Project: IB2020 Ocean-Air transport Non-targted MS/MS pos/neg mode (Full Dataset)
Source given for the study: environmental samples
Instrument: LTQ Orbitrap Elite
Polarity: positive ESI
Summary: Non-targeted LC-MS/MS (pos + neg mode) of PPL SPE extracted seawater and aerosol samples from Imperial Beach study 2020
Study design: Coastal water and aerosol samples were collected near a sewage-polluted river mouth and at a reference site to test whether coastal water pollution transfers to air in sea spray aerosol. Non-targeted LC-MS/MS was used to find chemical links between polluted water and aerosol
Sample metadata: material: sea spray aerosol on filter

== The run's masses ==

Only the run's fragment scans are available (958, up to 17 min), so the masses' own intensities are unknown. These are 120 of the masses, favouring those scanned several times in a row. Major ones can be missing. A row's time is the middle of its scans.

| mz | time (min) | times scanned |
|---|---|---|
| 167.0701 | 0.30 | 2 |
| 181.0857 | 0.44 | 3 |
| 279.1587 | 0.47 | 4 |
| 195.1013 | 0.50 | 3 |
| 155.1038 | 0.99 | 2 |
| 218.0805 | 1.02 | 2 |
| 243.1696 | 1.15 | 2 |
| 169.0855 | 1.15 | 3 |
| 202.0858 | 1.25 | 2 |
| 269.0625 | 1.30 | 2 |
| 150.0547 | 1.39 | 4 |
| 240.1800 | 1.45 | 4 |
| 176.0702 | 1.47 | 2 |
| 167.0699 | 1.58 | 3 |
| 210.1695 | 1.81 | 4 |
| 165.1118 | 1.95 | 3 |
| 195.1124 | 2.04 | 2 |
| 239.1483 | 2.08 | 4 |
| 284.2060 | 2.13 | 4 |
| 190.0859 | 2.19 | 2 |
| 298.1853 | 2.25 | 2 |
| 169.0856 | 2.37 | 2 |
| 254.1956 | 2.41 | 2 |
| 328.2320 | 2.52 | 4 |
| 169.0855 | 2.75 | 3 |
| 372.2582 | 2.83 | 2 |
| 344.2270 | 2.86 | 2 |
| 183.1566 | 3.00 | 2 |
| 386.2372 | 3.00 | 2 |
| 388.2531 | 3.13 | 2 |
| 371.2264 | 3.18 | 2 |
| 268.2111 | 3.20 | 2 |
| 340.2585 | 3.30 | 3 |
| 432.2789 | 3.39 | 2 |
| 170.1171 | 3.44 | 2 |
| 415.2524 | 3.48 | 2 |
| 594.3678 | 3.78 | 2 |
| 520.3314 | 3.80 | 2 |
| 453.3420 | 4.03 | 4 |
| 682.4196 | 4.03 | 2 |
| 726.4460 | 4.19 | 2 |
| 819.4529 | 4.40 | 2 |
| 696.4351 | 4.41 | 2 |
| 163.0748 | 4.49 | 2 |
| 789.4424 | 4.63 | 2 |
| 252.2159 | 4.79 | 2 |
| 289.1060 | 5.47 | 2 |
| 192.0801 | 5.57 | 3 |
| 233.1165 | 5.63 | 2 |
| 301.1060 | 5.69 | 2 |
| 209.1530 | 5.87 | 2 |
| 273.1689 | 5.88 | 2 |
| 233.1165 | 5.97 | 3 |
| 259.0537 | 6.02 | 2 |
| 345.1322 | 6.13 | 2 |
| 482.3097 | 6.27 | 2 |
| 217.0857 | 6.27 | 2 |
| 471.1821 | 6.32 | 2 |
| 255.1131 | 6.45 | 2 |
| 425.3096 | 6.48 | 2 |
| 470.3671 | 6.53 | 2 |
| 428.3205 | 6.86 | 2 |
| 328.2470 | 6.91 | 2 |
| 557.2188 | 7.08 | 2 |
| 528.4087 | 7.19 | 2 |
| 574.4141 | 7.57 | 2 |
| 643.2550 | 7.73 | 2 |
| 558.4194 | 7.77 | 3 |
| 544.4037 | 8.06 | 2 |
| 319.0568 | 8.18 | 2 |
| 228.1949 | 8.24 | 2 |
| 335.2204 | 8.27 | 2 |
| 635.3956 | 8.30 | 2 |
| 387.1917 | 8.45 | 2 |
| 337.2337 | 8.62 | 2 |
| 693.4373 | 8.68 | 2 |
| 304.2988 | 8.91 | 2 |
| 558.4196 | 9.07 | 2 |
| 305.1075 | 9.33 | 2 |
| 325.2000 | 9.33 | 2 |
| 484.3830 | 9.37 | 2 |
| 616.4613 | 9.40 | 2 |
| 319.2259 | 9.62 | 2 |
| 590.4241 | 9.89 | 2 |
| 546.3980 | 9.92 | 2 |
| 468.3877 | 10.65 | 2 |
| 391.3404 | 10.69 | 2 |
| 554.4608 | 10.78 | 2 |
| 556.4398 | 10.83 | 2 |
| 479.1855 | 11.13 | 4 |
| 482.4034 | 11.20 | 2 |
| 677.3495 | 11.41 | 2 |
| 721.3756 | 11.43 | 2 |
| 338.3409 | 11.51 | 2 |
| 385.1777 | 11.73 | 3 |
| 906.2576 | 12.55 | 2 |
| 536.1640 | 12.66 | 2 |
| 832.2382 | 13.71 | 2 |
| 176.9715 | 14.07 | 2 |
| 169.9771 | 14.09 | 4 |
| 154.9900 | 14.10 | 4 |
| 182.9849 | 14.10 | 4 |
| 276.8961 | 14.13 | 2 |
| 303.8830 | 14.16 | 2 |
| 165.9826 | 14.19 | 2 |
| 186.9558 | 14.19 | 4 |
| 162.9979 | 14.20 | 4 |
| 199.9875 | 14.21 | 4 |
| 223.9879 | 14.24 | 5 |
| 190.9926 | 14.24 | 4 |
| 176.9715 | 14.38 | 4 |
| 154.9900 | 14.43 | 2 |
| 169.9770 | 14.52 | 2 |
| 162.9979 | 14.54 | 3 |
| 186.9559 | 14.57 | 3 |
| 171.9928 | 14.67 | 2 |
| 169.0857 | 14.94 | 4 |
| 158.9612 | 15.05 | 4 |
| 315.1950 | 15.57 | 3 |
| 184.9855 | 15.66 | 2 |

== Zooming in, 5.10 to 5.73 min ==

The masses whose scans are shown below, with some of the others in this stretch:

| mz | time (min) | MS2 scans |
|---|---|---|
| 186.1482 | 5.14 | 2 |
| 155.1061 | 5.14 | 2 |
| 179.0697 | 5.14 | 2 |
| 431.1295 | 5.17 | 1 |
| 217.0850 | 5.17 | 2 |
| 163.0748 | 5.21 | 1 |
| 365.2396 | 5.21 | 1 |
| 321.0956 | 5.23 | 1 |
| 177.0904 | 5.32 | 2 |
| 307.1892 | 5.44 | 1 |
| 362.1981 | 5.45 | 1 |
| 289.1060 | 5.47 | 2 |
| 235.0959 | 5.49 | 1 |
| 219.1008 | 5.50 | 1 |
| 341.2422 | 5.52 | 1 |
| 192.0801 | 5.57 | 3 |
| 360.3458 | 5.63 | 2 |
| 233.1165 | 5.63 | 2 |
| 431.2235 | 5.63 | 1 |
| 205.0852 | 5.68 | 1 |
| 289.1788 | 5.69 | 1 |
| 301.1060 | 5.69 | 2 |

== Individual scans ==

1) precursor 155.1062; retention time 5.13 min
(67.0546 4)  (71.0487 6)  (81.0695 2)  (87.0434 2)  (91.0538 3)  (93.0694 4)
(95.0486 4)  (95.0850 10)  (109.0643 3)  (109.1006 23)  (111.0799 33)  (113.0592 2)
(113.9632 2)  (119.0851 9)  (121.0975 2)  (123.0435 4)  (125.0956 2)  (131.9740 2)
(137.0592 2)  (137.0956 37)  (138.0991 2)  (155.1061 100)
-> Ion C9H15O2+, likely [M+H]+ of C9H14O2; structure open.
Peak formulas, by exact mass:
  m/z 155.1061 C9H15O2+ precursor
  m/z 137.0956 C9H13O+
  m/z 125.0956 C8H13O+
  m/z 119.0851 C9H11+
  m/z 113.0592 C6H9O2+
  m/z 111.0799 C7H11O+
  m/z 109.1006 C8H13+
  m/z 109.0643 C7H9O+
  m/z 95.0850 C7H11+
  m/z 95.0486 C6H7O+
  m/z 93.0694 C7H9+
  m/z 91.0538 C7H7+
  m/z 87.0434 C4H7O2+
  m/z 81.0695 C6H9+
  m/z 71.0487 C4H7O+
  m/z 67.0546 C5H7+

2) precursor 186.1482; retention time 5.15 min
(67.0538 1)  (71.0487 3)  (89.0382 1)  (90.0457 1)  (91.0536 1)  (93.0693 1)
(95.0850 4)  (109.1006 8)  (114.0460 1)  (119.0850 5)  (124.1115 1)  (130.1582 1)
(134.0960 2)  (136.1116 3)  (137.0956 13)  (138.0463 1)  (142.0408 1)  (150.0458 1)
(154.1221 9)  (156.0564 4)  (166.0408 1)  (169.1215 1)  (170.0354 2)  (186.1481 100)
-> Ion C10H20NO2+, likely [M+H]+ of C10H19NO2; structure open.
Peak formulas, by exact mass:
  m/z 186.1481 C10H20NO2+ precursor
  m/z 169.1215 C10H17O2+
  m/z 154.1221 C9H16NO+
  m/z 137.0956 C9H13O+
  m/z 136.1116 C9H14N+
  m/z 134.0960 C9H12N+
  m/z 130.1582 C8H20N+
  m/z 124.1115 C8H14N+
  m/z 119.0850 C9H11+
  m/z 109.1006 C8H13+
  m/z 95.0850 C7H11+
  m/z 93.0693 C7H9+
  m/z 91.0536 C7H7+
  m/z 89.0382 C7H5+
  m/z 71.0487 C4H7O+
  m/z 67.0538 C5H7+

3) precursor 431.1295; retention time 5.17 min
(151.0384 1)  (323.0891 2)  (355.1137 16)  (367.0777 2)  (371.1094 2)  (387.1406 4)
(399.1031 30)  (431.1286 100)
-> Ion formula probably C20H24NaO9+.
Peak formulas, by exact mass:
  m/z 431.1286 C20H24NaO9+ precursor
  m/z 399.1031 C19H20NaO8+
  m/z 387.1406 C19H24NaO7+
  m/z 371.1094 C18H20NaO7+
  m/z 355.1137 C18H20NaO6+
  m/z 323.0891 C19H15O5+
  m/z 151.0384 C8H7O3+

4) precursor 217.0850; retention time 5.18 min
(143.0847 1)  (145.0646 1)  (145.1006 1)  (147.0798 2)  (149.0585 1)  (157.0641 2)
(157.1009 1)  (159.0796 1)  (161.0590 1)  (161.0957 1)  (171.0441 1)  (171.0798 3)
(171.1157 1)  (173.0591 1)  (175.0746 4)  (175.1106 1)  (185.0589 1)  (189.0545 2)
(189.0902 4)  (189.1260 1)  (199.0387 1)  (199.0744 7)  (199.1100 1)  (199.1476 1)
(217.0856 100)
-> Composition C13H13O3+; not identified further.
Peak formulas, by exact mass:
  m/z 217.0856 C13H13O3+ precursor
  m/z 199.0744 C13H11O2+
  m/z 189.0902 C12H13O2+
  m/z 189.0545 C11H9O3+
  m/z 185.0589 C12H9O2+
  m/z 175.0746 C11H11O2+
  m/z 173.0591 C11H9O2+
  m/z 171.0798 C12H11O+
  m/z 171.0441 C11H7O2+
  m/z 161.0957 C11H13O+
  m/z 161.0590 C10H9O2+
  m/z 159.0796 C11H11O+
  m/z 157.0641 C11H9O+
  m/z 149.0585 C9H9O2+
  m/z 147.0798 C10H11O+
  m/z 145.1006 C11H13+
  m/z 145.0646 C10H9O+
  m/z 143.0847 C11H11+

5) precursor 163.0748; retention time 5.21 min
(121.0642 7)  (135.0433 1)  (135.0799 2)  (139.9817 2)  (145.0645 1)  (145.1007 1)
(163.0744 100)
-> Composition C10H11O2+; not identified further.
Peak formulas, by exact mass:
  m/z 163.0744 C10H11O2+ precursor
  m/z 145.0645 C10H9O+
  m/z 135.0799 C9H11O+
  m/z 135.0433 C8H7O2+
  m/z 121.0642 C8H9O+

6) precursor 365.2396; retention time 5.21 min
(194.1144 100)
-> Ion formula probably C18H34N2NaO4+.
Peak formulas, by exact mass:
  m/z 194.1144 C9H17NNaO2+

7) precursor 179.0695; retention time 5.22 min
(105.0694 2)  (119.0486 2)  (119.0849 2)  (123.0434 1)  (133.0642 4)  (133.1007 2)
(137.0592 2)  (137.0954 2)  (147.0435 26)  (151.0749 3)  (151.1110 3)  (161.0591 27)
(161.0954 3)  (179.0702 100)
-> Ion C10H11O3+, likely [M+H]+ of C10H10O3; structure open.
Peak formulas, by exact mass:
  m/z 179.0702 C10H11O3+ precursor
  m/z 161.0591 C10H9O2+
  m/z 151.0749 C9H11O2+
  m/z 147.0435 C9H7O2+
  m/z 137.0592 C8H9O2+
  m/z 133.0642 C9H9O+
  m/z 123.0434 C7H7O2+
  m/z 119.0486 C8H7O+
  m/z 105.0694 C8H9+

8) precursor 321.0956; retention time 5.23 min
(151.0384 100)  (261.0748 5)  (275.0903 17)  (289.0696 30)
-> Ion C16H17O7+, likely [M+H]+ of C16H16O7; structure open. Likely class: Benzopyrans.
Peak formulas, by exact mass:
  m/z 289.0696 C15H13O6+
  m/z 275.0903 C15H15O5+
  m/z 261.0748 C14H13O5+
  m/z 151.0384 C8H7O3+

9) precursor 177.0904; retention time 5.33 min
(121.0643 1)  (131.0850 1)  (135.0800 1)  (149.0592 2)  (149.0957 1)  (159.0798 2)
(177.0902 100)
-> Composition C11H13O2+; not identified further. This scan alone may not settle the call.
Peak formulas, by exact mass:
  m/z 177.0902 C11H13O2+ precursor
  m/z 159.0798 C11H11O+
  m/z 149.0957 C10H13O+
  m/z 149.0592 C9H9O2+
  m/z 135.0800 C9H11O+
  m/z 131.0850 C10H11+
  m/z 121.0643 C8H9O+

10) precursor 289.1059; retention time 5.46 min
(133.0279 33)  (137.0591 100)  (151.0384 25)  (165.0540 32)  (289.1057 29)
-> Ion C16H17O5+, likely [M+H]+ of C16H16O5; structure open. Likely class: Stilbenes.
Chance of each structure for C16H16O5 [M+H]+:
  1,2-bis(4-hydroxy-3-methoxyphenyl)ethanone, COc1cc(CC(=O)c2ccc(O)c(OC)c2)ccc1O: 23%
  COc1ccc(C(=O)Cc2ccc(O)c(OC)c2)c(O)c1: 3%
  other: 74%
Peak formulas, by exact mass:
  m/z 289.1057 C16H17O5+ precursor
  m/z 165.0540 C9H9O3+
  m/z 151.0384 C8H7O3+
  m/z 137.0591 C8H9O2+
  m/z 133.0279 C8H5O2+

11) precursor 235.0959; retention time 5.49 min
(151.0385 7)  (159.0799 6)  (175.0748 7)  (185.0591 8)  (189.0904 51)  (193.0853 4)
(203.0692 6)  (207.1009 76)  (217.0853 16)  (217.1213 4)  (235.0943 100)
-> Composition C13H15O4+; not identified further.
Peak formulas, by exact mass:
  m/z 235.0943 C13H15O4+ precursor
  m/z 217.0853 C13H13O3+
  m/z 207.1009 C12H15O3+
  m/z 203.0692 C12H11O3+
  m/z 193.0853 C11H13O3+
  m/z 189.0904 C12H13O2+
  m/z 185.0591 C12H9O2+
  m/z 175.0748 C11H11O2+
  m/z 159.0799 C11H11O+
  m/z 151.0385 C8H7O3+

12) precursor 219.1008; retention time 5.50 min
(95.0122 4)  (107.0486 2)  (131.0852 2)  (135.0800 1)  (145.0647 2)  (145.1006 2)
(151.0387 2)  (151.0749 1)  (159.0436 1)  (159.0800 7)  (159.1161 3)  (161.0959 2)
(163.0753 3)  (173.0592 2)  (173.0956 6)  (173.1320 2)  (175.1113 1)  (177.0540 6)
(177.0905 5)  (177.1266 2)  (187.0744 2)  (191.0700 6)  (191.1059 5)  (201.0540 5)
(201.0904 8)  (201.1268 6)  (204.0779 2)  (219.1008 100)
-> Composition C13H15O3+; not identified further.
Peak formulas, by exact mass:
  m/z 219.1008 C13H15O3+ precursor
  m/z 204.0779 C12H12O3+•
  m/z 201.0904 C13H13O2+
  m/z 191.1059 C12H15O2+
  m/z 191.0700 C11H11O3+
  m/z 187.0744 C12H11O2+
  m/z 177.0905 C11H13O2+
  m/z 177.0540 C10H9O3+
  m/z 175.1113 C12H15O+
  m/z 173.0956 C12H13O+
  m/z 173.0592 C11H9O2+
  m/z 163.0753 C10H11O2+
  m/z 161.0959 C11H13O+
  m/z 159.0800 C11H11O+
  m/z 159.0436 C10H7O2+
  m/z 151.0749 C9H11O2+
  m/z 151.0387 C8H7O3+
  m/z 145.1006 C11H13+
  m/z 145.0647 C10H9O+
  m/z 135.0800 C9H11O+
  m/z 131.0852 C10H11+
  m/z 107.0486 C7H7O+
  m/z 95.0122 C5H3O2+

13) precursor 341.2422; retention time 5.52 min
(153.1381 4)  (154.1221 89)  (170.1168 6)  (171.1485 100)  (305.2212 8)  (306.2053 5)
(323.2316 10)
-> Ion C18H33N2O4+, likely [M+H]+ of C18H32N2O4; structure open.
Peak formulas, by exact mass:
  m/z 323.2316 C18H31N2O3+
  m/z 306.2053 C18H28NO3+
  m/z 305.2212 C18H29N2O2+
  m/z 171.1485 C9H19N2O+
  m/z 170.1168 C9H16NO2+
  m/z 154.1221 C9H16NO+
  m/z 153.1381 C9H17N2+

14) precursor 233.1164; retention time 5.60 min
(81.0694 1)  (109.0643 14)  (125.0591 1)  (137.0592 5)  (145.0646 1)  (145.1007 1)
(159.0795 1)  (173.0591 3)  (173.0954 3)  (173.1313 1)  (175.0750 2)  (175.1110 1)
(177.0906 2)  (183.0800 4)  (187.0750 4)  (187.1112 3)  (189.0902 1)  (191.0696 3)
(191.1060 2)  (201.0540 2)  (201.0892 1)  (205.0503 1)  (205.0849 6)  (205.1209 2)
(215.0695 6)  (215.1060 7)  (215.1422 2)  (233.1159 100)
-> Composition C14H17O3+; not identified further.
Peak formulas, by exact mass:
  m/z 233.1159 C14H17O3+ precursor
  m/z 215.1060 C14H15O2+
  m/z 205.1209 C13H17O2+
  m/z 205.0849 C12H13O3+
  m/z 191.1060 C12H15O2+
  m/z 191.0696 C11H11O3+
  m/z 189.0902 C12H13O2+
  m/z 187.1112 C13H15O+
  m/z 187.0750 C12H11O2+
  m/z 183.0800 C13H11O+
  m/z 177.0906 C11H13O2+
  m/z 175.1110 C12H15O+
  m/z 175.0750 C11H11O2+
  m/z 173.0954 C12H13O+
  m/z 173.0591 C11H9O2+
  m/z 159.0795 C11H11O+
  m/z 145.1007 C11H13+
  m/z 145.0646 C10H9O+
  m/z 137.0592 C8H9O2+
  m/z 125.0591 C7H9O2+
  m/z 109.0643 C7H9O+
  m/z 81.0694 C6H9+

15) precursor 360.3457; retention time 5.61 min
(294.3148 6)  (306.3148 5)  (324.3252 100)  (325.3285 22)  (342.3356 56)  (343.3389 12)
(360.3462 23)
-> Ion C21H46NO3+, likely [M+H]+ of C21H45NO3; structure open.
Peak formulas, by exact mass:
  m/z 360.3462 C21H46NO3+ precursor
  m/z 342.3356 C21H44NO2+
  m/z 324.3252 C21H42NO+
  m/z 306.3148 C21H40N+
  m/z 294.3148 C20H40N+

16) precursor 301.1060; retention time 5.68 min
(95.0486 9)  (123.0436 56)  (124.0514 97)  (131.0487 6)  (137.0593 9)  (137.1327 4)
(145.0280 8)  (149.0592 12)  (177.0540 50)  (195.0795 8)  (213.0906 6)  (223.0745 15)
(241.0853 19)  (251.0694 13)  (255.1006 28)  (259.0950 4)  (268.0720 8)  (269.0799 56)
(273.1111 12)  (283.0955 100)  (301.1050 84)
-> Ion C17H17O5+, likely [M+H]+ of C17H16O5; structure open.
Chance of each structure for C17H16O5 [M+H]+:
  COc1cc(C=C(C=O)Oc2ccccc2OC)ccc1O: 42%
  2,3-bis(4-hydroxy-3-methoxyphenyl)prop-2-enal, COc1cc(C=C(C=O)c2ccc(O)c(OC)c2)ccc1O: 3%
  other: 55%
Peak formulas, by exact mass:
  m/z 301.1050 C17H17O5+ precursor
  m/z 283.0955 C17H15O4+
  m/z 273.1111 C16H17O4+
  m/z 269.0799 C16H13O4+
  m/z 259.0950 C15H15O4+
  m/z 255.1006 C16H15O3+
  m/z 251.0694 C16H11O3+
  m/z 241.0853 C15H13O3+
  m/z 223.0745 C15H11O2+
  m/z 213.0906 C14H13O2+
  m/z 195.0795 C14H11O+
  m/z 177.0540 C10H9O3+
  m/z 149.0592 C9H9O2+
  m/z 145.0280 C9H5O2+
  m/z 137.0593 C8H9O2+
  m/z 131.0487 C9H7O+
  m/z 124.0514 C7H8O2+•
  m/z 123.0436 C7H7O2+
  m/z 95.0486 C6H7O+

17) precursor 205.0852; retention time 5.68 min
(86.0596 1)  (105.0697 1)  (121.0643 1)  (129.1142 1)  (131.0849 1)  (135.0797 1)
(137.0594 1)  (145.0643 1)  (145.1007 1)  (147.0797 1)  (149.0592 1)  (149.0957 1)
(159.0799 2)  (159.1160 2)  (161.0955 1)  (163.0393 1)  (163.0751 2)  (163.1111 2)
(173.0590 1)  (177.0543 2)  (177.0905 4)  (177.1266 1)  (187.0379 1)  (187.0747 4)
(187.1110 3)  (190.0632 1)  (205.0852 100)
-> Composition C12H13O3+; not identified further.
Peak formulas, by exact mass:
  m/z 205.0852 C12H13O3+ precursor
  m/z 187.0747 C12H11O2+
  m/z 177.0905 C11H13O2+
  m/z 177.0543 C10H9O3+
  m/z 173.0590 C11H9O2+
  m/z 163.0751 C10H11O2+
  m/z 163.0393 C9H7O3+
  m/z 161.0955 C11H13O+
  m/z 159.0799 C11H11O+
  m/z 149.0957 C10H13O+
  m/z 149.0592 C9H9O2+
  m/z 147.0797 C10H11O+
  m/z 145.0643 C10H9O+
  m/z 137.0594 C8H9O2+
  m/z 135.0797 C9H11O+
  m/z 131.0849 C10H11+
  m/z 121.0643 C8H9O+
  m/z 105.0697 C8H9+

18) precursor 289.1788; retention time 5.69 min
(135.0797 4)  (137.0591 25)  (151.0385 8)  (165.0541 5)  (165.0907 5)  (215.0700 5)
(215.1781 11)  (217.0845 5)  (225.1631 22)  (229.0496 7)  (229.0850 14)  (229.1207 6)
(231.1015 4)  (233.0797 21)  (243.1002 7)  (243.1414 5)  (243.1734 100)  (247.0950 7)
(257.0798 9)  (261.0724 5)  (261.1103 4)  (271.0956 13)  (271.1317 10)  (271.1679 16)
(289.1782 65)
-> Composition C18H25O3+; not identified further.
Peak formulas, by exact mass:
  m/z 289.1782 C18H25O3+ precursor
  m/z 271.1679 C18H23O2+
  m/z 243.1734 C17H23O+
  m/z 231.1015 C14H15O3+
  m/z 229.1207 C15H17O2+
  m/z 225.1631 C17H21+
  m/z 217.0845 C13H13O3+
  m/z 215.1781 C16H23+
  m/z 165.0907 C10H13O2+
  m/z 165.0541 C9H9O3+
  m/z 151.0385 C8H7O3+
  m/z 137.0591 C8H9O2+
  m/z 135.0797 C9H11O+

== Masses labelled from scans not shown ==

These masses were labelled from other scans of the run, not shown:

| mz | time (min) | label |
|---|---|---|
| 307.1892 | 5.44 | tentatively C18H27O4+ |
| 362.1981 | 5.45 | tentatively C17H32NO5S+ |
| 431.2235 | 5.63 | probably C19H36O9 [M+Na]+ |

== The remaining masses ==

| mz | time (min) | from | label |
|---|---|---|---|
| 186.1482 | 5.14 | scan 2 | probably C10H19NO2 [M+H]+ |
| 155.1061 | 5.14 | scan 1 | probably C9H14O2 [M+H]+ |
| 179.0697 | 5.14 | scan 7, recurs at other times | probably C10H10O3 [M+H]+ (perhaps background, or a peak's tail) |
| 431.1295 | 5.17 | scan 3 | tentatively C20H24NaO9+ |
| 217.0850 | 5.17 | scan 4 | C13H13O3+ |
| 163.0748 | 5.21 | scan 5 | C10H11O2+ |
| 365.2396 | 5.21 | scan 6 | tentatively C18H34N2NaO4+ |
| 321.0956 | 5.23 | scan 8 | probably C16H16O7 [M+H]+ |
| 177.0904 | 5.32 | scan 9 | probably C11H13O2+ |
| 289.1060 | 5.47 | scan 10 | probably C16H16O5 [M+H]+ |
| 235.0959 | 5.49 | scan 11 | C13H15O4+ |
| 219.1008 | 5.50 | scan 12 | C13H15O3+ |
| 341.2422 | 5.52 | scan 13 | probably C18H32N2O4 [M+H]+ |
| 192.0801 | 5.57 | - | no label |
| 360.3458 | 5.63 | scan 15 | probably C21H45NO3 [M+H]+ |
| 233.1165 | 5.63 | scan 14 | C14H17O3+ |
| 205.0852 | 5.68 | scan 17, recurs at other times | C12H13O3+ (perhaps background, or a peak's tail) |
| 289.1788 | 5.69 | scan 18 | C18H25O3+ |
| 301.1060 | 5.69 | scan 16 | probably C17H16O5 [M+H]+ |